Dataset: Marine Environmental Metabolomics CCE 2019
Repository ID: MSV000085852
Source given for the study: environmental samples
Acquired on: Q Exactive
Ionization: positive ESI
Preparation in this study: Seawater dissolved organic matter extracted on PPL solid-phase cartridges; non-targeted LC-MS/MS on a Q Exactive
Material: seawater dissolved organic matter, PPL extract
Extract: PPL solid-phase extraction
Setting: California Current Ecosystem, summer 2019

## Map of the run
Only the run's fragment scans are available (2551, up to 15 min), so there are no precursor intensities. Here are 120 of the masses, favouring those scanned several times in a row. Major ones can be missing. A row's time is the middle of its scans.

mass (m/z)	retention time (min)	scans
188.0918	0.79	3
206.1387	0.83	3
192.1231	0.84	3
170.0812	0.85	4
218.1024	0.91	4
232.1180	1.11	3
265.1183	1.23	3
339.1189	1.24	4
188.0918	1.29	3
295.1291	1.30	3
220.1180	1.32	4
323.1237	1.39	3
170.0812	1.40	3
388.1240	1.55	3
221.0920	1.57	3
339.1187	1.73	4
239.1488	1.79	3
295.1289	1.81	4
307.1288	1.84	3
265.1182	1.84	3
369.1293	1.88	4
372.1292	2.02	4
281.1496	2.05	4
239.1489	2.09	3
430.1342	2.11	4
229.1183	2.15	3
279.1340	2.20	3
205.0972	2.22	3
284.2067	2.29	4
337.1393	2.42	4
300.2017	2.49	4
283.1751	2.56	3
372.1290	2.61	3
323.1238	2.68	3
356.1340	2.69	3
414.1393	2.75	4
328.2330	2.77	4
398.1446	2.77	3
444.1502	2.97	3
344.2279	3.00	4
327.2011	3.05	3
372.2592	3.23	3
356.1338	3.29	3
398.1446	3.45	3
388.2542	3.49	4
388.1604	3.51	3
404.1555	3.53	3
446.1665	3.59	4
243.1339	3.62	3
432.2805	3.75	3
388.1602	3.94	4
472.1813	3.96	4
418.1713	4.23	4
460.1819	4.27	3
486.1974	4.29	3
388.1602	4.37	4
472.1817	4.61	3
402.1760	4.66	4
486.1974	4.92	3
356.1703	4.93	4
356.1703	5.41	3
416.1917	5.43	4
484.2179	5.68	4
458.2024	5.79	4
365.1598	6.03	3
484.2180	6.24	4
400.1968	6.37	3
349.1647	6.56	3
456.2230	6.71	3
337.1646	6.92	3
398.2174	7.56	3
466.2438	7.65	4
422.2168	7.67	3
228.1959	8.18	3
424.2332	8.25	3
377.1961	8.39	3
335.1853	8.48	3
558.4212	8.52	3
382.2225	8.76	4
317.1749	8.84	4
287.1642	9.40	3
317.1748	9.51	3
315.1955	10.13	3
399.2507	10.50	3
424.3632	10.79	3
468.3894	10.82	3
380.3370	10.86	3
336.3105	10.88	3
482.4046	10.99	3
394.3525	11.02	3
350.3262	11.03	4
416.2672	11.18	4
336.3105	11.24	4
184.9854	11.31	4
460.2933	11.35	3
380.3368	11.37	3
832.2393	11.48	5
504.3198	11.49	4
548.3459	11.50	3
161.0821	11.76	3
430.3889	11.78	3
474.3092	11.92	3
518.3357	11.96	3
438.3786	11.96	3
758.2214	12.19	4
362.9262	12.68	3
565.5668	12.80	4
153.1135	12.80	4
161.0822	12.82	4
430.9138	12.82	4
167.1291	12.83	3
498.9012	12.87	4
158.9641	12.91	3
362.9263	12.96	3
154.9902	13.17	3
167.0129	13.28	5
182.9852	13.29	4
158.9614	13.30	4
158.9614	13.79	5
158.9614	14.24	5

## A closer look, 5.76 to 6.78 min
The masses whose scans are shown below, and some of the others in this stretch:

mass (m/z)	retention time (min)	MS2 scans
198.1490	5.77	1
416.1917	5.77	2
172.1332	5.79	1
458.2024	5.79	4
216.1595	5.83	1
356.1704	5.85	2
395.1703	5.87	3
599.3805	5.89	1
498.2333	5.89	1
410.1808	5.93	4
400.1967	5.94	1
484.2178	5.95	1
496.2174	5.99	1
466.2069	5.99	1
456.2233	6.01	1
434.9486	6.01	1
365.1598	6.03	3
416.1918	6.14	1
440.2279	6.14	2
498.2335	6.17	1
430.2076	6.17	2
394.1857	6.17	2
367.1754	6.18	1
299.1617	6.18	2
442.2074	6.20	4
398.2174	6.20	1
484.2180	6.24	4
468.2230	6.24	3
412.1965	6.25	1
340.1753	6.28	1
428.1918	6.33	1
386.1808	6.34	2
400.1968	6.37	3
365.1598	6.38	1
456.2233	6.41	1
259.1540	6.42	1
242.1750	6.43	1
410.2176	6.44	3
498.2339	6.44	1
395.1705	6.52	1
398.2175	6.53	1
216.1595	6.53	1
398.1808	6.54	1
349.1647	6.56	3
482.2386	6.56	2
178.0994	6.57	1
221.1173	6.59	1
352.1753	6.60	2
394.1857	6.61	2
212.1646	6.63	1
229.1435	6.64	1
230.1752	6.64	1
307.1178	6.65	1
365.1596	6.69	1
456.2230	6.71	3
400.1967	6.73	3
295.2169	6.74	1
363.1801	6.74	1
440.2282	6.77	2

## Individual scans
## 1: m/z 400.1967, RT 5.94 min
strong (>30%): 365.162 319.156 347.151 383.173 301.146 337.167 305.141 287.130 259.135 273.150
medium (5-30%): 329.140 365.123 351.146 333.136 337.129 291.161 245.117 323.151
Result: Ion C19H30NO8+, likely [M+NH4]+ of C19H26O8; structure open.

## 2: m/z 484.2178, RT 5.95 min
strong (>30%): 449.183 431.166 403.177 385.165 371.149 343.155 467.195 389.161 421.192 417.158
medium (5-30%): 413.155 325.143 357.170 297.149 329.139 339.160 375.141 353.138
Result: Ion C23H34NO10+, likely [M+NH4]+ of C23H30O10; structure open. (p = 0.88).
Fragment ions:
325.143 C20H21O4+
339.160 C21H23O4+
343.155 C20H23O5+
353.138 C21H21O5+
357.170 C21H25O5+
371.149 C21H23O6+
385.165 C22H25O6+
389.161 C21H25O7+
403.177 C22H27O7+
449.183 C23H29O9+ loss of H2O + NH3

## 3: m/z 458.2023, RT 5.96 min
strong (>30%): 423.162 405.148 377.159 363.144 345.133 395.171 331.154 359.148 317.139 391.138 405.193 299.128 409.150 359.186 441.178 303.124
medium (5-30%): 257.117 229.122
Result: Ion C21H32NO10+, likely [M+NH4]+ of C21H28O10; structure open.

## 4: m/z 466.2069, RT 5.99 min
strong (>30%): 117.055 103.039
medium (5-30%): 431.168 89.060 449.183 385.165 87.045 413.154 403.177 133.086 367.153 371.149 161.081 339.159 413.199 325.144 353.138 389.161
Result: Ion C23H32NO9+, likely [M+NH4]+ of C23H28O9; structure open. (p = 0.96).
Fragment ions:
87.045 C4H7O2+
89.060 C4H9O2+
103.039 C4H7O3+
117.055 C5H9O3+
133.086 C6H13O3+
161.081 C7H13O4+
325.144 C20H21O4+
339.159 C21H23O4+
385.165 C22H25O6+
389.161 C21H25O7+ loss of C2H7NO2
403.177 C22H27O7+ loss of CH5NO2
449.183 C23H29O9+ loss of NH3

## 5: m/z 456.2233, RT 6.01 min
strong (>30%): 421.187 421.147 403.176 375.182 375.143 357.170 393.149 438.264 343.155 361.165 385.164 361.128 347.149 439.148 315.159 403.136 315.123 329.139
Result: Ion C22H34NO9+, likely [M+NH4]+ of C22H30O9; structure open.

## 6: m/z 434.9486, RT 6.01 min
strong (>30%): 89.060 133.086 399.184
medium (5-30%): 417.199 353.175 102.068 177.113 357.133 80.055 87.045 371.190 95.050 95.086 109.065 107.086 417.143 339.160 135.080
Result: By mass alone: 133.086 C6H13O3+, 109.065 C7H9O+, 107.086 C8H11+, 95.086 C7H11+, 95.050 C6H7O+, 89.060 C4H9O2+, 87.045 C4H7O2+. Commonly read as 133.086 (polyethylene glycol unit), 89.060 (polyethylene glycol unit), though other structures fit. No confident formula. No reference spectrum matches.

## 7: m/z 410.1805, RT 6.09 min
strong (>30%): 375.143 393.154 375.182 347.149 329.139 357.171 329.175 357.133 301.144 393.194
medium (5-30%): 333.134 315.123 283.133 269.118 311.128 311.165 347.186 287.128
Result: Ion C20H28NO8+, likely [M+NH4]+ of C20H24O8; structure open. (p = 0.96).
Fragment ions:
269.118 C17H17O3+
283.133 C18H19O3+
287.128 C17H19O4+
301.144 C18H21O4+
311.128 C19H19O4+
315.123 C18H19O5+
329.139 C19H21O5+
333.134 C18H21O6+ loss of C2H7NO2
347.149 C19H23O6+ loss of CH5NO2

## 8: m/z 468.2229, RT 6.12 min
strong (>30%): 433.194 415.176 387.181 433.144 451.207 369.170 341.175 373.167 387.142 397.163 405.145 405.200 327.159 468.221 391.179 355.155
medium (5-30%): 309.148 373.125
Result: Ion formula C23H34NO9+; adduct and structure open.

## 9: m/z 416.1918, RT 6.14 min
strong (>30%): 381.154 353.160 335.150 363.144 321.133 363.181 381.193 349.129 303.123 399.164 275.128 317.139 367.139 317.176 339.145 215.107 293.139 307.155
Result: Ion C19H30NO9+, likely [M+NH4]+ of C19H26O9; structure open. (p = 0.98).
Fragment ions:
215.107 C14H15O2+
275.128 C16H19O4+
293.139 C16H21O5+
303.123 C17H19O5+
307.155 C17H23O5+
317.139 C18H21O5+
321.133 C17H21O6+
335.150 C18H23O6+
339.145 C17H23O7+ loss of C2H7NO2
349.129 C18H21O7+
353.160 C18H25O7+ loss of CH5NO2
367.139 C18H23O8+

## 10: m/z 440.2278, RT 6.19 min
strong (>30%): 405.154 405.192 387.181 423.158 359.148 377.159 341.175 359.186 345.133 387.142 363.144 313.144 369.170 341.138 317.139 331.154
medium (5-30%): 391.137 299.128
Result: Ion C22H34NO8+, likely [M+NH4]+ of C22H30O8; structure open. (p = 0.94).
Fragment ions:
313.144 C19H21O4+
331.154 C19H23O5+
341.175 C21H25O4+
345.133 C19H21O6+
359.186 C21H27O5+
369.170 C22H25O5+
387.181 C22H27O6+ loss of 2 H2O + NH3
405.192 C22H29O7+ loss of H2O + NH3

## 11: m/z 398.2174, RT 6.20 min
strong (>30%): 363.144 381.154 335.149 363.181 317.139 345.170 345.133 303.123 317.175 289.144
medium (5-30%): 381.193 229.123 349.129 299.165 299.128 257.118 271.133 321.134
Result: Ion C20H32NO7+, likely [M+NH4]+ of C20H28O7; structure open. (p = 0.99).
Fragment ions:
271.133 C17H19O3+
289.144 C17H21O4+
299.128 C18H19O4+
299.165 C19H23O3+
303.123 C17H19O5+
317.139 C18H21O5+
317.175 C19H25O4+
321.134 C17H21O6+
335.149 C18H23O6+
345.170 C20H25O5+ loss of 2 H2O + NH3
363.181 C20H27O6+ loss of H2O + NH3
381.193 C20H29O7+ loss of NH3

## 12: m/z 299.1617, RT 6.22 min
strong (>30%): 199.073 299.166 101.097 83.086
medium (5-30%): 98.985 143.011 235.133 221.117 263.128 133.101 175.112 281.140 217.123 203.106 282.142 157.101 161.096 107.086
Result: [M+H]+ of C12H27O6P; best candidate, uncertain: Bis(2-butoxyethyl) hydrogen phosphate, CCCCOCCOP(=O)(O)OCCOCCCC. (p = 0.59). Class: Organic phosphoric acids and derivatives.
Fragment ions:
83.086 C6H11+
98.985 H4O4P+
101.097 C6H13O+
107.086 C8H11+
133.101 C10H13+
143.011 C2H8O5P+
157.101 C12H13+
161.096 C11H13O+
199.073 C6H16O5P+
299.166 precursor
Structure candidates for C12H27O6P [M+H]+, most likely first:
0.59 Bis(2-butoxyethyl) hydrogen phosphate, CCCCOCCOP(=O)(O)OCCOCCCC
0.41 none of these

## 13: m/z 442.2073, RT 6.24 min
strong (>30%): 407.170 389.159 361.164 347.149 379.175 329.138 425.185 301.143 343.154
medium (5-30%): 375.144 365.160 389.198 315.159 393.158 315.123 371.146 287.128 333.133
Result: Ion C21H32NO9+, likely [M+NH4]+ of C21H28O9; structure open.

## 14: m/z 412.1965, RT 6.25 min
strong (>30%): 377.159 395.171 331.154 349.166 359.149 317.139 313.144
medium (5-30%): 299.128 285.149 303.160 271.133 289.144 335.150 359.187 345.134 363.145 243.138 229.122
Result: Ion C20H30NO8+, likely [M+NH4]+ of C20H26O8; structure open. (p = 0.99).
Fragment ions:
229.122 C15H17O2+
243.138 C16H19O2+
271.133 C17H19O3+
285.149 C18H21O3+
289.144 C17H21O4+
299.128 C18H19O4+
303.160 C18H23O4+
313.144 C19H21O4+
317.139 C18H21O5+
331.154 C19H23O5+
335.150 C18H23O6+ loss of C2H7NO2
345.134 C19H21O6+
349.166 C19H25O6+ loss of CH5NO2
359.149 C20H23O6+ loss of 2 H2O + NH3
363.145 C19H23O7+
395.171 C20H27O8+ loss of NH3

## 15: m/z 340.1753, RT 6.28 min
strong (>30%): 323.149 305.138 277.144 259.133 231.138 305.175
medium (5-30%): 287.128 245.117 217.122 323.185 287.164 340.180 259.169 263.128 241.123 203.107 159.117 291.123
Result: Ion C17H26NO6+, likely [M+NH4]+ of C17H22O6; structure open. (p = 0.99).
Fragment ions:
159.117 C12H15+
203.107 C13H15O2+
217.122 C14H17O2+
231.138 C15H19O2+
241.123 C16H17O2+
245.117 C15H17O3+
259.133 C16H19O3+
263.128 C15H19O4+ loss of C2H7NO2
277.144 C16H21O4+ loss of CH5NO2
287.128 C17H19O4+ loss of 2 H2O + NH3
291.123 C16H19O5+
305.138 C17H21O5+ loss of H2O + NH3
340.180 precursor

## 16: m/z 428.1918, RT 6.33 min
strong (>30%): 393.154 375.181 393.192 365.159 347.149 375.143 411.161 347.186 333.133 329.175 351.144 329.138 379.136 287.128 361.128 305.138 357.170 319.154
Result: Ion C20H30NO9+, likely [M+NH4]+ of C20H26O9; structure open.

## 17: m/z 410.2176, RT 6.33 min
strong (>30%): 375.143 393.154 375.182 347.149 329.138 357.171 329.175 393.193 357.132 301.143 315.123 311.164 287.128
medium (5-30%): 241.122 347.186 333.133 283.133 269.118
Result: Ion C21H32NO7+, likely [M+NH4]+ of C21H28O7; structure open. (p = 0.98).
Fragment ions:
283.133 C18H19O3+
301.143 C18H21O4+
311.164 C20H23O3+
315.123 C18H19O5+
329.175 C20H25O4+
333.133 C18H21O6+
347.149 C19H23O6+
347.186 C20H27O5+ loss of CH5NO2
357.171 C21H25O5+ loss of 2 H2O + NH3
375.182 C21H27O6+ loss of H2O + NH3
393.193 C21H29O7+ loss of NH3

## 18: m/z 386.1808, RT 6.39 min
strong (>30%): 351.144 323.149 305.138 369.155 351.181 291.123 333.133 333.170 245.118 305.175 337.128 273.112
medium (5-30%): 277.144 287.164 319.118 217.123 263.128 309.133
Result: Ion C18H28NO8+, likely [M+NH4]+ of C18H24O8; structure open. (p = 0.99).
Fragment ions:
217.123 C14H17O2+
245.118 C15H17O3+
263.128 C15H19O4+
273.112 C16H17O4+
277.144 C16H21O4+
291.123 C16H19O5+
305.138 C17H21O5+
309.133 C16H21O6+ loss of C2H7NO2
319.118 C17H19O6+
323.149 C17H23O6+ loss of CH5NO2
337.128 C17H21O7+
369.155 C18H25O8+ loss of NH3

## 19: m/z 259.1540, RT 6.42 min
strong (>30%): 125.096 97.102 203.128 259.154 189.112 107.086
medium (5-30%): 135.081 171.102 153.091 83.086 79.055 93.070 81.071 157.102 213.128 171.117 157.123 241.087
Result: Ion C13H23O5+, likely [M+H]+ of C13H22O5; structure open. (p = 0.83).
Fragment ions:
79.055 C6H7+
81.071 C6H9+
83.086 C6H11+
93.070 C7H9+
97.102 C7H13+
107.086 C8H11+
125.096 C8H13O+
135.081 C9H11O+
153.091 C9H13O2+
157.102 C12H13+
157.123 C9H17O2+
171.102 C9H15O3+ loss of C4H8O2
189.112 C9H17O4+ loss of C4H6O
203.128 C10H19O4+ loss of C3H4O
259.154 precursor
Structure candidates for C13H22O5 [M+H]+, most likely first:
0.05 COC(=O)CCCCCCCC(=O)OCC1CO1 (in silico)
0.04 9-[(3-methyloxiran-2-yl)methoxy]-9-oxononanoic acid, CC1OC1COC(=O)CCCCCCCC(=O)O
0.03 10-(oxiran-2-ylmethoxy)-10-oxodecanoic acid, O=C(O)CCCCCCCCC(=O)OCC1CO1
0.88 none of these

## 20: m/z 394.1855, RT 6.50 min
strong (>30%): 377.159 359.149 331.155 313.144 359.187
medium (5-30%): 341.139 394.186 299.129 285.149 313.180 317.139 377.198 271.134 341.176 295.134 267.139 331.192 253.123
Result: Ion C20H28NO7+, likely [M+NH4]+ of C20H24O7; structure open. (p = 0.98).
Fragment ions:
253.123 C17H17O2+
267.139 C18H19O2+
271.134 C17H19O3+
285.149 C18H21O3+
295.134 C19H19O3+
299.129 C18H19O4+
313.144 C19H21O4+
317.139 C18H21O5+ loss of C2H7NO2
331.155 C19H23O5+ loss of CH5NO2
341.139 C20H21O5+ loss of 2 H2O + NH3
359.149 C20H23O6+ loss of H2O + NH3
394.186 precursor

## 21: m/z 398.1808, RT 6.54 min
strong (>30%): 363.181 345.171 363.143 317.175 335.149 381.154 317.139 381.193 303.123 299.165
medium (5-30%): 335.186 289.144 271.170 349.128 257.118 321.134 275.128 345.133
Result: Ion C19H28NO8+, likely [M+NH4]+ of C19H24O8; structure open. (p = 0.97).
Fragment ions:
257.118 C16H17O3+
271.170 C18H23O2+
275.128 C16H19O4+
289.144 C17H21O4+
303.123 C17H19O5+
317.139 C18H21O5+
321.134 C17H21O6+ loss of C2H7NO2
335.149 C18H23O6+ loss of CH5NO2
349.128 C18H21O7+

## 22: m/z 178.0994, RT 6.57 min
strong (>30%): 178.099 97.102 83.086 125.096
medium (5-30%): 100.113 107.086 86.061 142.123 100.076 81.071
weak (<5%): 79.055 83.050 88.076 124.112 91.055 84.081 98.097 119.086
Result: [M+H]+ of C8H16ClNO; best candidate, uncertain: 8-chlorooctanamide, NC(=O)CCCCCCCCl. (p = 0.64). Class: Fatty Acyls.
Fragment ions:
79.055 C6H7+
81.071 C6H9+
83.086 C6H11+ loss of C2H6ClNO
86.061 C4H8NO+ loss of C4H9Cl
97.102 C7H13+ loss of CH4ClNO
100.076 C5H10NO+ loss of C3H7Cl
100.113 C6H14N+ loss of C2H3ClO
142.123 C8H16NO+ loss of HCl
178.099 precursor
Structure candidates for C8H16ClNO [M+H]+, most likely first:
0.64 8-chlorooctanamide, NC(=O)CCCCCCCCl
0.36 none of these

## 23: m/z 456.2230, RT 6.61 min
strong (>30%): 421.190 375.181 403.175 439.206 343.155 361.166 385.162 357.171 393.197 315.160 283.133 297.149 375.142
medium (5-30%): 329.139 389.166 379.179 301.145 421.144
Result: Ion C22H34NO9+, likely [M+NH4]+ of C22H30O9; structure open. (p = 0.97).
Fragment ions:
297.149 C19H21O3+
315.160 C19H23O4+
329.139 C19H21O5+
343.155 C20H23O5+
357.171 C21H25O5+
361.166 C20H25O6+
375.181 C21H27O6+
403.175 C22H27O7+ loss of 2 H2O + NH3

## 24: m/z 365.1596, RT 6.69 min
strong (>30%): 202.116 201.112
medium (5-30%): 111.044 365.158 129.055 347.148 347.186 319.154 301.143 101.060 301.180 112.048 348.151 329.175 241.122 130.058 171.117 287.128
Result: Ion C19H25O7+, likely [M+H]+ of C19H24O7; structure open. Much of the strong signal is not assigned to this ion.

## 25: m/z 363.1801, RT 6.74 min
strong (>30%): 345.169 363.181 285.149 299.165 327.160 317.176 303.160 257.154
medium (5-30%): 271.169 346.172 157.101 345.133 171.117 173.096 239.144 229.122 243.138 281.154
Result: Ion C20H27O6+, likely [M+H]+ of C20H26O6; structure open. (p = 0.94).
Fragment ions:
157.101 C12H13+
171.117 C13H15+
173.096 C12H13O+
229.122 C15H17O2+
239.144 C17H19O+
243.138 C16H19O2+
257.154 C17H21O2+
281.154 C19H21O2+
285.149 C18H21O3+ loss of C2H6O3
299.165 C19H23O3+ loss of CH2O2 + H2O
303.160 C18H23O4+ loss of C2H4O2
317.176 C19H25O4+ loss of CH2O2
327.160 C20H23O4+ loss of 2 H2O
363.181 precursor

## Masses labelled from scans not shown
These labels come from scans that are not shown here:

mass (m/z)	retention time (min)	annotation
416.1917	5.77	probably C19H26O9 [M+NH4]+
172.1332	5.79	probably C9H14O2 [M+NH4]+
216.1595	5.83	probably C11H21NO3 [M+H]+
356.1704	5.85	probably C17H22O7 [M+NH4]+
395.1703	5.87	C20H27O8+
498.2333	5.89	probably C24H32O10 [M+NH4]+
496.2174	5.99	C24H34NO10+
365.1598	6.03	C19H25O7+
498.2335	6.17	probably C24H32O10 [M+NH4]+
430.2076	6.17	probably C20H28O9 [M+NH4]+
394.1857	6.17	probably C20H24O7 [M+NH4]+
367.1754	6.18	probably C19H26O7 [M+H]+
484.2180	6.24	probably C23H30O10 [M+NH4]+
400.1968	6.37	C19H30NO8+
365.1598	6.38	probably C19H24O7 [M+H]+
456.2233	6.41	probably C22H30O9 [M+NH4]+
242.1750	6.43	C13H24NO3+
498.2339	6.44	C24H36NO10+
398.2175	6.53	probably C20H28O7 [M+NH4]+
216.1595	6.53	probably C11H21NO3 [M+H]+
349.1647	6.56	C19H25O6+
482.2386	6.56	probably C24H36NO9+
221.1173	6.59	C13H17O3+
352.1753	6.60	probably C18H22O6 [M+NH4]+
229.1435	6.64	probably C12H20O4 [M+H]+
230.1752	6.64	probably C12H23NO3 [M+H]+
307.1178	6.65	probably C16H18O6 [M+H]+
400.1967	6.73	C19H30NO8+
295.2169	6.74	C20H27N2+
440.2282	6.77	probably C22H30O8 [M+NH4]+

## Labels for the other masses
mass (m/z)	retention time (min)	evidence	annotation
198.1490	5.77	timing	probably [M+H-H2O]+ of the molecule that gives 216.1595 (C11H21NO3)
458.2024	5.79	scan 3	probably C21H28O10 [M+NH4]+
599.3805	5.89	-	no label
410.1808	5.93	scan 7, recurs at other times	probably C20H24O8 [M+NH4]+ (perhaps background, or a peak's tail)
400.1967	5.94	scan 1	probably C19H26O8 [M+NH4]+
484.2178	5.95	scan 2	probably C23H30O10 [M+NH4]+
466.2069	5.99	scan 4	probably C23H28O9 [M+NH4]+
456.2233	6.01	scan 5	probably C22H30O9 [M+NH4]+
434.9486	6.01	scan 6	no label
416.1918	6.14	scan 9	probably C19H26O9 [M+NH4]+
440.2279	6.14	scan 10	probably C22H30O8 [M+NH4]+
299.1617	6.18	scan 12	tentatively Bis(2-butoxyethyl) hydrogen phosphate, C12H27O6P [M+H]+, usually a lab contaminant
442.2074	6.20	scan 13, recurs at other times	probably C21H28O9 [M+NH4]+ (perhaps background, or a peak's tail)
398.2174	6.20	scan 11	probably C20H28O7 [M+NH4]+
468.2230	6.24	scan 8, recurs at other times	probably C23H34NO9+ (perhaps background, or a peak's tail)
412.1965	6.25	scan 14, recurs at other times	probably C20H26O8 [M+NH4]+ (perhaps background, or a peak's tail)
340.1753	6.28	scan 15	probably C17H22O6 [M+NH4]+
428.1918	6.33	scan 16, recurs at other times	probably C20H26O9 [M+NH4]+ (perhaps background, or a peak's tail)
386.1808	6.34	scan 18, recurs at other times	probably C18H24O8 [M+NH4]+ (perhaps background, or a peak's tail)
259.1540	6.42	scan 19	probably C13H22O5 [M+H]+
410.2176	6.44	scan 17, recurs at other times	probably C21H28O7 [M+NH4]+ (perhaps background, or a peak's tail)
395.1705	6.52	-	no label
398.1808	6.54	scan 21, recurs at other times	probably C19H24O8 [M+NH4]+ (perhaps background, or a peak's tail)
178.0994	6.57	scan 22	tentatively 8-chlorooctanamide, C8H16ClNO [M+H]+
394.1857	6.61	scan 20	probably C20H24O7 [M+NH4]+
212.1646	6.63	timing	probably [M+H-H2O]+ of the molecule that gives 230.1752 (C12H23NO3)
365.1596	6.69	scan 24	probably C19H24O7 [M+H]+ (the spectrum may be mixed)
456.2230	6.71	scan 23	probably C22H30O9 [M+NH4]+
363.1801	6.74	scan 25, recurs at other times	probably C20H26O6 [M+H]+ (perhaps background, or a peak's tail)

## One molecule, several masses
- At 5.83 min, 2 masses probably come from one molecule, C11H21NO3: 216.1595 [M+H]+ and 198.1490 [M+H-H2O]+.
- At 6.64 min, 2 masses probably come from one molecule, C12H23NO3: 230.1752 [M+H]+ and 212.1646 [M+H-H2O]+.